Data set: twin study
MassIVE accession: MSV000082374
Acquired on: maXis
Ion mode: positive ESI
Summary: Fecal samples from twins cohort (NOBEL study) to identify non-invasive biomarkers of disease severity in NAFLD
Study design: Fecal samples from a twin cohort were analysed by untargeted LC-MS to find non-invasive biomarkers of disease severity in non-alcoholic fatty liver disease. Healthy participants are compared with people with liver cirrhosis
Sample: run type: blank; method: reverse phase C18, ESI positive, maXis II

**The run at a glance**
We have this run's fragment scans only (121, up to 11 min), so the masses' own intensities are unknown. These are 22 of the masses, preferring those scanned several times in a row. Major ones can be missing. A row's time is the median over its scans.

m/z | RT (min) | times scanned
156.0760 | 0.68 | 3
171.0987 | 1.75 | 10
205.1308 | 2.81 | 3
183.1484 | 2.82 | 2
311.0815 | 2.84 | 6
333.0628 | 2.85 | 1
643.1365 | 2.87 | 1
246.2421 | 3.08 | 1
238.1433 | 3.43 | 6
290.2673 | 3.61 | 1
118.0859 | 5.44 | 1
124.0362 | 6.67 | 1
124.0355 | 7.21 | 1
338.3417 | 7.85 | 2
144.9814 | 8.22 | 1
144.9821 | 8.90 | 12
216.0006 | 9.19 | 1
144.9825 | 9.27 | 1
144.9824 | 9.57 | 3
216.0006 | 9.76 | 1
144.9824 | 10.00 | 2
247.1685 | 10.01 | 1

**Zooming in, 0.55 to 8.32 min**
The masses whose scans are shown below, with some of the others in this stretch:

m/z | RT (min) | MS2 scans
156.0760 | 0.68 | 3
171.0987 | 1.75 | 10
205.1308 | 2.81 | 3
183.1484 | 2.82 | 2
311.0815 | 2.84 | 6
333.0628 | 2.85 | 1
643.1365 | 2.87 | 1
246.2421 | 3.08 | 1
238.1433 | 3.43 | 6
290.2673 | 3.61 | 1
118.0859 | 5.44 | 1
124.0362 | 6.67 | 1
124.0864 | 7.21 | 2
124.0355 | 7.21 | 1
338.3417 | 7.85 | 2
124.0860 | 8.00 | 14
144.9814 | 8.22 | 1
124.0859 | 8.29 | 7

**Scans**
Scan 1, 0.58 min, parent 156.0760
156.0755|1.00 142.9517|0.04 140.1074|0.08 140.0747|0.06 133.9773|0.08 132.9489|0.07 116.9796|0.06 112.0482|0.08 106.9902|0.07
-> Tentative composition C6H10N3O2+. A better scan would help confirm this.

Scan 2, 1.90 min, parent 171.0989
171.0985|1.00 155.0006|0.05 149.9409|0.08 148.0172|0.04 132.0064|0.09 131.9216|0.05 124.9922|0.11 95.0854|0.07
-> Tentative composition C7H16NaO3+. A better scan would help confirm this.

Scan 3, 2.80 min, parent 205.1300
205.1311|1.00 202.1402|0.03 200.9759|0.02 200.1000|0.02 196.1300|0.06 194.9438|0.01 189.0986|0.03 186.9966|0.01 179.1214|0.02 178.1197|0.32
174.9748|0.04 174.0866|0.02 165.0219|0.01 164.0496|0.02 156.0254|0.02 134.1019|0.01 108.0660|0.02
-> Ion formula C10H18N2NaO+; adduct and structure open. A better scan would help confirm this.
Peaks:
178.1197 = C9H17NNaO+
189.0986 = C9H14N2NaO+
205.1311 = precursor

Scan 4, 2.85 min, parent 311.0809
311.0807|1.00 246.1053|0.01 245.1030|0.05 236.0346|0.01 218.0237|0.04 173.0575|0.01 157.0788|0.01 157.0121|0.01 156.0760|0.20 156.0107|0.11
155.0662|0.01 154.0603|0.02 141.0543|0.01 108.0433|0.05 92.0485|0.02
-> [M+H]+, C12H14N4O4S, c1c(NS(=O)(=O)c2ccc(N)cc2)nc(OC)nc1OC, Sulfadimethoxine [level 2] The isomer Sulfadoxine (COc1ncnc(NS(=O)(=O)c2ccc(N)cc2)c1OC) fits about as well. Compound class: Benzenoids > Benzene and substituted derivatives.
Peaks:
92.0485 = C6H6N+
108.0433 = C6H6NO+
154.0603 = C6H8N3O2+
156.0107 = C6H6NO2S+
156.0760 = C6H10N3O2+
218.0237 = C9H6N4OS+•
245.1030 = C12H13N4O2+
311.0807 = precursor

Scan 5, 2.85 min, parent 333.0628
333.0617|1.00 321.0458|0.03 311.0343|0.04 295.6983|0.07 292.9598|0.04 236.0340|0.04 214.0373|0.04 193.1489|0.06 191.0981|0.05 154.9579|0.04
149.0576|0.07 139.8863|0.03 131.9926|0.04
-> Comes out with scan 4, and the two masses fit one molecule, C12H14N4O4S, as [M+H]+ there and [M+Na]+ here. So this ion is probably C12H14N4NaO4S+.

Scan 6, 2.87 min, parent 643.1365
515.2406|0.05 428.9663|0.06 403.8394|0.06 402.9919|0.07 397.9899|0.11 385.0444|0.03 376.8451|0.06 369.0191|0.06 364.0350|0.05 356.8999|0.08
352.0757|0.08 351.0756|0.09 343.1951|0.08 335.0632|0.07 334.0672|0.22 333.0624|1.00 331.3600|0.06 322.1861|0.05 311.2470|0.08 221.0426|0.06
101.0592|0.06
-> Elutes with scan 4, and together they fit one molecule, C12H14N4O4S, as [M+H]+ there and [2M+Na]+ here. Likely Sulfadimethoxine, COc1cc(NS(=O)(=O)c2ccc(N)cc2)nc(OC)n1 (C12H14N4O4S, [2M+Na]+). Class: Benzene and substituted derivatives. This ion alone may not settle the call.
Peaks:
101.0592 = C5H9O2+

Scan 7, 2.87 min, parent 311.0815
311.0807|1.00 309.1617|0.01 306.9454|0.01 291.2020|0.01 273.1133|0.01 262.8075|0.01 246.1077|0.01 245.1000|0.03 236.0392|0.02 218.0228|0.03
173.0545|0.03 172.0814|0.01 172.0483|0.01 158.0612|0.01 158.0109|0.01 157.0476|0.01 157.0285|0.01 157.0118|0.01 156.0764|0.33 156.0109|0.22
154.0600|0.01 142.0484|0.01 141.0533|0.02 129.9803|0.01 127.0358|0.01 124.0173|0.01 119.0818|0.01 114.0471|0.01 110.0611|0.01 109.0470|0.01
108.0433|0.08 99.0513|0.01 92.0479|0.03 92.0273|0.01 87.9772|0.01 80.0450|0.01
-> Tentative: Sulfadimethoxine (C12H14N4O4S, [M+H]+), COc1cc(NS(=O)(=O)c2ccc(N)cc2)nc(OC)n1, or a close isomer. Could also be Sulfadoxine (COc1ncnc(NS(=O)(=O)c2ccc(N)cc2)c1OC).
Peaks:
108.0433 = C6H6NO+
154.0600 = C6H8N3O2+
156.0109 = C6H6NO2S+
156.0764 = C6H10N3O2+
173.0545 = C6H9N2O4+
218.0228 = C6H8N3O4S+
311.0807 = precursor

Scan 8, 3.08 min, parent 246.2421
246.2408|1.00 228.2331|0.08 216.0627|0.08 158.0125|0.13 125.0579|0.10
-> Tentative composition C14H32NO2+. A better scan would help confirm this.

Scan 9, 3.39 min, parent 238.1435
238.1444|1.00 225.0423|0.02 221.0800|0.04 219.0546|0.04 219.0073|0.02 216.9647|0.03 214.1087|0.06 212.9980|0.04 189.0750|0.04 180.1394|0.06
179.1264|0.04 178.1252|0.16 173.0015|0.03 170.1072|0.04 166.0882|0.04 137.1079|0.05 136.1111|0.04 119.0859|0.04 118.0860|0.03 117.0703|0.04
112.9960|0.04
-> Ion formula C13H20NO3+; adduct and structure open. A better scan would help confirm this.

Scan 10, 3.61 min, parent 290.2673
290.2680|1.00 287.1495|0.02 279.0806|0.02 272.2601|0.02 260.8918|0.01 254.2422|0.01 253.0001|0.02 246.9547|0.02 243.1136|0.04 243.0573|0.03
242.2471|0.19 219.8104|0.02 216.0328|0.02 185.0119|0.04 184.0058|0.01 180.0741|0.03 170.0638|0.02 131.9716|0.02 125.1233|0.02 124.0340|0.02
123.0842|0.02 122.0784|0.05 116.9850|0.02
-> Tentative composition C16H36NO3+. A better scan would help confirm this.

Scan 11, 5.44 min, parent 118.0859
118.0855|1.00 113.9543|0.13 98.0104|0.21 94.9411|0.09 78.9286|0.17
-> Ion formula C5H12NO2+; adduct and structure open.

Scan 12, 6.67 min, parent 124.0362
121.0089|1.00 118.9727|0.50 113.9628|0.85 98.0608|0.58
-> Reads as inorganic or metal-containing ion. A better scan would help confirm this.

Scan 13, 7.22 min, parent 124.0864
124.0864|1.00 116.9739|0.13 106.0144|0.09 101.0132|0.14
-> Tentative composition C6H10N3+.

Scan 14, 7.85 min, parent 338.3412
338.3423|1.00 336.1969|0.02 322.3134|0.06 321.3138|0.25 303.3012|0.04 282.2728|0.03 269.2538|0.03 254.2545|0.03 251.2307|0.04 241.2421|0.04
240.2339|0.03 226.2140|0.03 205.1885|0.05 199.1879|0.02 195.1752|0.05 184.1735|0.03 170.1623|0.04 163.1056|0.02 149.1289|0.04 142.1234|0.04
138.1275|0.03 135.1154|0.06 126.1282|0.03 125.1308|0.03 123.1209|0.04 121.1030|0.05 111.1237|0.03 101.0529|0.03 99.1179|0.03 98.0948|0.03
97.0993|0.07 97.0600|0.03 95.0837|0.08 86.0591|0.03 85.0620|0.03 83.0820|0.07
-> Ion formula C22H44NO+; adduct and structure open. A better scan would help confirm this.

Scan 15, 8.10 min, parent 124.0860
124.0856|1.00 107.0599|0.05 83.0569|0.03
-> Ion formula C6H10N3+; adduct and structure open. Class: Diazines.
Peaks:
107.0599 = C6H7N2+
124.0856 = precursor

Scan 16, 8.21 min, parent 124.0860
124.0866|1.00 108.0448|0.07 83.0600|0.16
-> Tentative composition C6H10N3+. A better scan would help confirm this.
Peaks:
83.0600 = C4H7N2+
124.0866 = precursor

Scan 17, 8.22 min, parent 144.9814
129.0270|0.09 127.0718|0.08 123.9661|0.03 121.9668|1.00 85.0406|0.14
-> Ion C2H7ClO3P+, likely [M+H]+ of C2H6ClO3P; structure open. Some main peaks are unassigned, so the spectrum may be mixed.

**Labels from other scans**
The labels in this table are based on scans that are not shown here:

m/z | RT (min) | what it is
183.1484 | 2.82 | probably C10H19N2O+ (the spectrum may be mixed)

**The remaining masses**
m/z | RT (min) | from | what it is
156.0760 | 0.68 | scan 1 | tentatively C6H10N3O2+
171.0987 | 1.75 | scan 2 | tentatively C7H16NaO3+
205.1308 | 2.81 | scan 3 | probably C10H18N2NaO+
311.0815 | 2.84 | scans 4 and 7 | putatively Sulfadimethoxine or an isomer, C12H14N4O4S [M+H]+, often an added standard
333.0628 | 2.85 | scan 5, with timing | probably [M+Na]+ of the molecule that gives 311.0815 (putatively Sulfadimethoxine or an isomer), often an added standard
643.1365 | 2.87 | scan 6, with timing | probably [2M+Na]+ of the molecule that gives 311.0815 (putatively Sulfadimethoxine or an isomer), often an added standard
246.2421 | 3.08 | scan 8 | tentatively C14H32NO2+
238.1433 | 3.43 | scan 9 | probably C13H20NO3+
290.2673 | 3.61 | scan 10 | tentatively C16H36NO3+
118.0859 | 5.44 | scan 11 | probably C5H12NO2+
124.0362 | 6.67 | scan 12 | probably an inorganic or metal-containing ion
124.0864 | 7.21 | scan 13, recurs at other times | tentatively C6H10N3+ (perhaps background, or a peak's tail)
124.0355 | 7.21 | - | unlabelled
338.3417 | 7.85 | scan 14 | probably C22H44NO+
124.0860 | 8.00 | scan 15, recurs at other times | C6H10N3+ (perhaps background, or a peak's tail)
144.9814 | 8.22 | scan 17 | probably C2H6ClO3P [M+H]+ (the spectrum may be mixed)
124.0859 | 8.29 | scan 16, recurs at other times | tentatively C6H10N3+ (perhaps background, or a peak's tail)

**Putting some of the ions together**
- At 2.84 min, 3 masses probably come from one molecule, putatively Sulfadimethoxine or an isomer (C12H14N4O4S), often an added standard: 311.0815 [M+H]+, 333.0628 [M+Na]+ and 643.1365 [2M+Na]+.